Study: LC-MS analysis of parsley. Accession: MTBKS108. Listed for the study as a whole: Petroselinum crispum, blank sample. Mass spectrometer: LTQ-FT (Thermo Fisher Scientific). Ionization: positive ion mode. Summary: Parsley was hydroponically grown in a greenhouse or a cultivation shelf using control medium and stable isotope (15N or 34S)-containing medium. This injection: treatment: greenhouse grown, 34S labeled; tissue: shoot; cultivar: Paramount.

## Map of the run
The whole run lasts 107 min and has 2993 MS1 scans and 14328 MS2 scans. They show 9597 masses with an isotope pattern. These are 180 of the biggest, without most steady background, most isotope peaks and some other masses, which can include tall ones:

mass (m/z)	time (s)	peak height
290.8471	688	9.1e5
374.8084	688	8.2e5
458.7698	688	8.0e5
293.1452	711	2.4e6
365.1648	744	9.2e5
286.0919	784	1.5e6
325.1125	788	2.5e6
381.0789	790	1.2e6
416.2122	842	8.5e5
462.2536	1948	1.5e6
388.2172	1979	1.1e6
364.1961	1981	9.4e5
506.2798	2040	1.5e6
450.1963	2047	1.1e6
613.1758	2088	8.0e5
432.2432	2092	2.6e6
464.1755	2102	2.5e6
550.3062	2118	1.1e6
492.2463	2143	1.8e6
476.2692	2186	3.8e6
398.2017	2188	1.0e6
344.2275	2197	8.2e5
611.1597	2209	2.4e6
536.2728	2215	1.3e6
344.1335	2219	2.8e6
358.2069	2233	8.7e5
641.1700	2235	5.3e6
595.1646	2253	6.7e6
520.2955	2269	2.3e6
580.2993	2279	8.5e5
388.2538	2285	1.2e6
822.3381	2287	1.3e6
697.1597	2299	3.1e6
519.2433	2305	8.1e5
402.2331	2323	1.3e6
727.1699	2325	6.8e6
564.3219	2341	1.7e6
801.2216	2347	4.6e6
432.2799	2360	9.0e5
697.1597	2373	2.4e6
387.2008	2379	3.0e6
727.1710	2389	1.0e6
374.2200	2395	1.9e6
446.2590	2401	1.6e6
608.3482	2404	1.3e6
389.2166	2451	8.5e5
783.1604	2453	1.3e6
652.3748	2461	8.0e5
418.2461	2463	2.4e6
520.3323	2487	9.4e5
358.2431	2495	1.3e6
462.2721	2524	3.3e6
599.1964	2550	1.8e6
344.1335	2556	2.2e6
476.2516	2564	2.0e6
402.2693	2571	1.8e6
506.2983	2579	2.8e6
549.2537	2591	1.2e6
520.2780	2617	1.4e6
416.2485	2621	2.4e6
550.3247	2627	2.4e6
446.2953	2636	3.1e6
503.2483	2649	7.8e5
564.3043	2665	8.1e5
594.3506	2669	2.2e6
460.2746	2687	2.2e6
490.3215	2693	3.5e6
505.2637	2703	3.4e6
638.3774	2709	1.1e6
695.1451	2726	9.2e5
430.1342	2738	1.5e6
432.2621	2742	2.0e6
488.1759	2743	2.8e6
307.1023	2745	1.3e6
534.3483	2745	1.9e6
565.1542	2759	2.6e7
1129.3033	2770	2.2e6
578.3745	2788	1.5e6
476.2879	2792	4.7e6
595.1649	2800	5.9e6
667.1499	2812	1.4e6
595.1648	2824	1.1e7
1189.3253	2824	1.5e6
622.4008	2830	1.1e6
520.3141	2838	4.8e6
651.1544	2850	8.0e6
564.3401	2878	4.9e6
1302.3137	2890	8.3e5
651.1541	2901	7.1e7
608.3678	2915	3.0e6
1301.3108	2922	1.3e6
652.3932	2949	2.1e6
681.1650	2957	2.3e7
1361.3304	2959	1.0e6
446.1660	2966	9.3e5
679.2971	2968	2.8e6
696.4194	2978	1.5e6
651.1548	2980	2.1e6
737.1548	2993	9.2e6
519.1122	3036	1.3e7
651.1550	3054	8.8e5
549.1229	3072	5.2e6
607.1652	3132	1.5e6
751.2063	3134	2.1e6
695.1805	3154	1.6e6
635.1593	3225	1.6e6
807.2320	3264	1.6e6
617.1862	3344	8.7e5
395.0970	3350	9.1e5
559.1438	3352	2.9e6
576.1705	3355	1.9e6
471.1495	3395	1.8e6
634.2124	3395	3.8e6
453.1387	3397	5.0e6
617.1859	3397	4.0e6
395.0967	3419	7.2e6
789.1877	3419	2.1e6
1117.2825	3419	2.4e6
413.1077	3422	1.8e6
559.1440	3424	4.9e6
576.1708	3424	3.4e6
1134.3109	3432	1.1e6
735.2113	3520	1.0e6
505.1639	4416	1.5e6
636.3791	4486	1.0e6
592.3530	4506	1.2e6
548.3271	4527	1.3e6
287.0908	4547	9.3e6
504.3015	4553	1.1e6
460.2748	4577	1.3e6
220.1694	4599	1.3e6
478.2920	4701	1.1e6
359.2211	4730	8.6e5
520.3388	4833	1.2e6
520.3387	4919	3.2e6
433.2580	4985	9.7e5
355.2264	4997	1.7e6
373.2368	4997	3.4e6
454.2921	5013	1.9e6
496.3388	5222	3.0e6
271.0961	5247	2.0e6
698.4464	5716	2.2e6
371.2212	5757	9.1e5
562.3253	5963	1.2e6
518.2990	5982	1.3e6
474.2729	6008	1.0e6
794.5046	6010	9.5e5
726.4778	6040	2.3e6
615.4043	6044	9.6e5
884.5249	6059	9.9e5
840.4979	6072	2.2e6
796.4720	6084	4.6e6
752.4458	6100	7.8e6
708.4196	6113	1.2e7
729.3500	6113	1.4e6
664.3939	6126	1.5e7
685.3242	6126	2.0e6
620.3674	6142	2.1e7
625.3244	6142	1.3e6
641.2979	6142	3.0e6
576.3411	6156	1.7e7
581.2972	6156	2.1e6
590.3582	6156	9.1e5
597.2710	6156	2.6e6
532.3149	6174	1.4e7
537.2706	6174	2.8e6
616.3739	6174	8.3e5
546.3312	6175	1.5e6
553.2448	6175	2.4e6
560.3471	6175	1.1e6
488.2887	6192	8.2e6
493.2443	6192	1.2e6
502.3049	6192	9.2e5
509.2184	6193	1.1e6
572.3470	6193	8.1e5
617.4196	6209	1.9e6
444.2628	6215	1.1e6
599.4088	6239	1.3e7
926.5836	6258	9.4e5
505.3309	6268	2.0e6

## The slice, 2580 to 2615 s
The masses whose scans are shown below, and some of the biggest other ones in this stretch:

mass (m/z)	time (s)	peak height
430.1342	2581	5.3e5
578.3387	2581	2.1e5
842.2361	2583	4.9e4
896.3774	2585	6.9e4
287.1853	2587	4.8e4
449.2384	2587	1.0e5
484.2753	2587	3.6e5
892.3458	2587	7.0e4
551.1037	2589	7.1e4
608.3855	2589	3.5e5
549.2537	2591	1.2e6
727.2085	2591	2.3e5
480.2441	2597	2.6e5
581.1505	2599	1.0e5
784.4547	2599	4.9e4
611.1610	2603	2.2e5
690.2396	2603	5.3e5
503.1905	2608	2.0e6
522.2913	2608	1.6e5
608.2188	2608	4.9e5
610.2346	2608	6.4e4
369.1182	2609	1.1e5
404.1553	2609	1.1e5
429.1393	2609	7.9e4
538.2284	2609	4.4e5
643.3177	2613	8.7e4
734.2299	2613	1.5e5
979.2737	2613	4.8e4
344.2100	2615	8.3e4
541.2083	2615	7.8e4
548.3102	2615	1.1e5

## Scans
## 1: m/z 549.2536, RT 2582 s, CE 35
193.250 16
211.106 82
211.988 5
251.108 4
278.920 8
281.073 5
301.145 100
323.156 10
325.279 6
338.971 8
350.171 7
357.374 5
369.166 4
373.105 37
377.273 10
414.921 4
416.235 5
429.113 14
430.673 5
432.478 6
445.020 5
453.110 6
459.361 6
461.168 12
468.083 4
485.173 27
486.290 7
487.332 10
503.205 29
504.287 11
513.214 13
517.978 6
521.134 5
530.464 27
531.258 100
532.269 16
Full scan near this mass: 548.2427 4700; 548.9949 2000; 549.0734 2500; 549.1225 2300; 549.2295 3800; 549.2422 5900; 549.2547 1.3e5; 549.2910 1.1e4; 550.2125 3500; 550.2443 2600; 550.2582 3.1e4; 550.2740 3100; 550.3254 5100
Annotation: Composition C25H41O13+; not identified further. This scan alone may not settle the call. Some main peaks are unassigned, so the spectrum may be mixed.

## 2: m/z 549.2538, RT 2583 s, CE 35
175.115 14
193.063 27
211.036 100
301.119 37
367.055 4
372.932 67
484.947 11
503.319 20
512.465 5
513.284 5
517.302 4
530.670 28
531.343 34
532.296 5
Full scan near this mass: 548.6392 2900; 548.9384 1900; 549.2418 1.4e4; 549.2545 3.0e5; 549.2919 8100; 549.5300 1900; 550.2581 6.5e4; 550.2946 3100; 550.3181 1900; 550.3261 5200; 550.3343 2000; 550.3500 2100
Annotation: Composition C25H41O13+; not identified further. This scan alone may not settle the call. Some main peaks are unassigned, so the spectrum may be mixed.

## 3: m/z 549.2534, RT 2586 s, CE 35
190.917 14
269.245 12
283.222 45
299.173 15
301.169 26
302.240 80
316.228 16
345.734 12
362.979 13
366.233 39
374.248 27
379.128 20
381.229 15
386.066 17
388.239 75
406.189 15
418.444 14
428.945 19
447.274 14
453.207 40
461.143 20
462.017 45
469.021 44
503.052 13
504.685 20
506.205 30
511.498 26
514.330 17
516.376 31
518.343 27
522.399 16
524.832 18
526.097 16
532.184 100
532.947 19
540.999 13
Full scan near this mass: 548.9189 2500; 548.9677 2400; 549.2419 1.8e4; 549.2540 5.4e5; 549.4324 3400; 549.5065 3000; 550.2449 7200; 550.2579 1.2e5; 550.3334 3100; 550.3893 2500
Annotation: Composition C25H41O13+; not identified further. This scan alone may not settle the call. Some main peaks are unassigned, so the spectrum may be mixed.

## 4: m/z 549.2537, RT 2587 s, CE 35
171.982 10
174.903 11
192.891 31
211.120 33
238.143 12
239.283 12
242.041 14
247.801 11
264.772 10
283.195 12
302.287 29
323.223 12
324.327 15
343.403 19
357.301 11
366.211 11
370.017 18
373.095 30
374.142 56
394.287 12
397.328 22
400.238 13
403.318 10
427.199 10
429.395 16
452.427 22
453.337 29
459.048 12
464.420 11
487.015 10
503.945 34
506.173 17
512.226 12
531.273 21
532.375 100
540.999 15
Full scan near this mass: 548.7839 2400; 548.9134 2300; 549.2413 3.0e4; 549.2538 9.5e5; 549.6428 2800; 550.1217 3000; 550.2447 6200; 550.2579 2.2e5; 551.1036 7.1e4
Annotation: Composition C25H41O13+; not identified further. This scan alone may not settle the call. Some main peaks are unassigned, so the spectrum may be mixed.

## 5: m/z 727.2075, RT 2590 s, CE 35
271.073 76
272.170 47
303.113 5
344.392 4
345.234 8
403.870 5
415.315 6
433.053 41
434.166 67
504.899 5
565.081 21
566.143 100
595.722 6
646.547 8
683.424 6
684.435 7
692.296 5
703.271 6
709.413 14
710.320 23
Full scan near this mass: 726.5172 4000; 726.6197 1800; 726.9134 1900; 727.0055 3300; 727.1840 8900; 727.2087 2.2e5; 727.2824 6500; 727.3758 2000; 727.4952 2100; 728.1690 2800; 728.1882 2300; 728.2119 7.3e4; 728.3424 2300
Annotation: Ion formula probably C32H39O19+. This scan alone may not settle the call.

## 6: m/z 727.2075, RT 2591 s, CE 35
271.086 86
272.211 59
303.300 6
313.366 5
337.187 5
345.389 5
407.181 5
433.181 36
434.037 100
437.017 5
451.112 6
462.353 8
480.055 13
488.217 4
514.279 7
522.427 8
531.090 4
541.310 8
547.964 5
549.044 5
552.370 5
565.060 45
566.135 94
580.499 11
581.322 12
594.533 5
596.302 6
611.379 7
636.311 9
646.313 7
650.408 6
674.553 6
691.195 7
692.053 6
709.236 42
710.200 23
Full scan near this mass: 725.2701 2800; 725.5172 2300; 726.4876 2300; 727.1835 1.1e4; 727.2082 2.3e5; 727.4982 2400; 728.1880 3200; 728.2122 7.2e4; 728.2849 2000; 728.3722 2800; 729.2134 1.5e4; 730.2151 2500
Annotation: Ion formula probably C32H39O19+. This scan alone may not settle the call. Some main peaks are unassigned, so the spectrum may be mixed.

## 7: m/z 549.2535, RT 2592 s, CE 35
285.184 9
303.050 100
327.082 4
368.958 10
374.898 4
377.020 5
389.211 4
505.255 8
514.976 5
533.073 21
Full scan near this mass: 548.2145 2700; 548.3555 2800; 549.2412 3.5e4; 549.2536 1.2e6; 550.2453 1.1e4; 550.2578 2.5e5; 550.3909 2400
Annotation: Composition C25H41O13+; not identified further. This scan alone may not settle the call. Some main peaks are unassigned, so the spectrum may be mixed.

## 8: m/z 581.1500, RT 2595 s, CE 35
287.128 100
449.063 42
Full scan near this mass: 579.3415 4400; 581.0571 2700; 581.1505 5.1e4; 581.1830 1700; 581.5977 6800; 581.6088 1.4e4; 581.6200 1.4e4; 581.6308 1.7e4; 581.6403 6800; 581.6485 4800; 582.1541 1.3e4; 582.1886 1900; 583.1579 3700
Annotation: Ion formula probably C26H29O15+. This scan alone may not settle the call. The spectrum may be mixed.
Peaks: 287.128 C17H19O4+

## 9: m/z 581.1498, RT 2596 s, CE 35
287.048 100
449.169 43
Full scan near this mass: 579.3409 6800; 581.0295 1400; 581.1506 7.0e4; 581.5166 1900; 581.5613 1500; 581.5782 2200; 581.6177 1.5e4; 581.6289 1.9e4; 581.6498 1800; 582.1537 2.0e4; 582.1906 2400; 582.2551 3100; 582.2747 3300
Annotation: Ion formula probably C26H29O15+. This scan alone may not settle the call.

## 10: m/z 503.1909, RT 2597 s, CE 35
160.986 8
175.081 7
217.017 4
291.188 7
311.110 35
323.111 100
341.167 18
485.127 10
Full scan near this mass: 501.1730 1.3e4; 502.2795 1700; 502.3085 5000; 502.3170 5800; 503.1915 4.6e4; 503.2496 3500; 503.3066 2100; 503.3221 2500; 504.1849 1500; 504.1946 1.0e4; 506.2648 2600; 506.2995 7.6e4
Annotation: Ion formula probably C26H31O10+. This scan alone may not settle the call.

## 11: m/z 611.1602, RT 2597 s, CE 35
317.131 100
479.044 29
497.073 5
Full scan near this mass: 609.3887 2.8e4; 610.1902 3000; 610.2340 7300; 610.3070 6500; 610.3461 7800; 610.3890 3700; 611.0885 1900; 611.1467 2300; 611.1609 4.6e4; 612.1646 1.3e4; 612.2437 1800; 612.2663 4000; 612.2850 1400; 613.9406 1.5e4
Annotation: Composition C27H31O16+; not identified further. This scan alone may not settle the call.

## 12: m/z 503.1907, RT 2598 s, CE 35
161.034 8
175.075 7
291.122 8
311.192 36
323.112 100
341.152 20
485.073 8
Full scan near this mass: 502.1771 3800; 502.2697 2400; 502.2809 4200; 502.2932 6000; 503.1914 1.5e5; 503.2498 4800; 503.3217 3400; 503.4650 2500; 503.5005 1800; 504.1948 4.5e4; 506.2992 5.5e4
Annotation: Ion formula probably C26H31O10+. This scan alone may not settle the call.
Peaks: 175.075 C11H11O2+; 291.122 C16H19O5+; 323.112 C16H19O7+; 341.152 C24H21O2+

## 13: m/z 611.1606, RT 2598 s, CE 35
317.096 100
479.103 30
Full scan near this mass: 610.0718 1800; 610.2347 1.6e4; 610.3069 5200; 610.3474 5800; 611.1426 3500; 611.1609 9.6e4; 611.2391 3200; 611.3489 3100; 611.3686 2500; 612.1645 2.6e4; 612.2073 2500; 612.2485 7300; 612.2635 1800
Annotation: Composition C27H31O16+; not identified further.
Peaks: 317.096 C24H13O+; 479.103 C18H23O15+

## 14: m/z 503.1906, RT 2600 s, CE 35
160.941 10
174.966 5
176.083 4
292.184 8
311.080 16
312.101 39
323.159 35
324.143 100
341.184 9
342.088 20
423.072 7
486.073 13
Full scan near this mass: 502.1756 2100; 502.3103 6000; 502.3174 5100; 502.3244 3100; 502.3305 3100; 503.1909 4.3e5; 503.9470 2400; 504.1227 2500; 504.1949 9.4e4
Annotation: Ion formula probably C26H31O10+. This scan alone may not settle the call.

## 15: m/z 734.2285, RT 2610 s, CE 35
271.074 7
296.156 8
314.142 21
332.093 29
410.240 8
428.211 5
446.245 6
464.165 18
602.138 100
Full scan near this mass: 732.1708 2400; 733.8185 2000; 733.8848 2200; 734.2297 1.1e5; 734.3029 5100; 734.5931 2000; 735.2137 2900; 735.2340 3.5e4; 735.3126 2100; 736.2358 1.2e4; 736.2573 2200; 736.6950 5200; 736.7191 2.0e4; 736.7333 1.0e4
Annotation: Tentative formulas, best first: C42H35F3N3O4S+, score 0.12.

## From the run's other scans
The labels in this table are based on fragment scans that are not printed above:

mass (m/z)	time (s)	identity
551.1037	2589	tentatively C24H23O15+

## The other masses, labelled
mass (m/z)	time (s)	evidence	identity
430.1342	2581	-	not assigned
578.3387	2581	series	likely a PEG-type polymer or detergent, in a series 44.026 Da apart in neutral mass
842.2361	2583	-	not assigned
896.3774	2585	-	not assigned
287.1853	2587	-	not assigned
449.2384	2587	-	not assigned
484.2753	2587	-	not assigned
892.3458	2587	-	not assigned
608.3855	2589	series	likely a PEG-type polymer or detergent, in a series 44.026 Da apart in neutral mass
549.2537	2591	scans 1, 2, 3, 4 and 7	probably C25H41O13+ (the spectrum may be mixed)
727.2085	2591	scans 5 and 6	tentatively C32H39O19+
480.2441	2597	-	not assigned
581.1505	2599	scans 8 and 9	tentatively C26H29O15+ (the spectrum may be mixed)
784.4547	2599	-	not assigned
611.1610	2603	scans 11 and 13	probably C27H31O16+
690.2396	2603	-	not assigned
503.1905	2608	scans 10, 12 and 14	tentatively C26H31O10+
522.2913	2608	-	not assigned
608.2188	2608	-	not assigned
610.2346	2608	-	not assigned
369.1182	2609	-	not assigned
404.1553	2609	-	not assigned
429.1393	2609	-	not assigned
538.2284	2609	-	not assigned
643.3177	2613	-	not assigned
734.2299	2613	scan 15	not assigned
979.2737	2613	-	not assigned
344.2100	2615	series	likely a PEG-type polymer or detergent, in a series 44.026 Da apart in neutral mass
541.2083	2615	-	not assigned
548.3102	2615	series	likely a PEG-type polymer or detergent, in a series 44.026 Da apart in neutral mass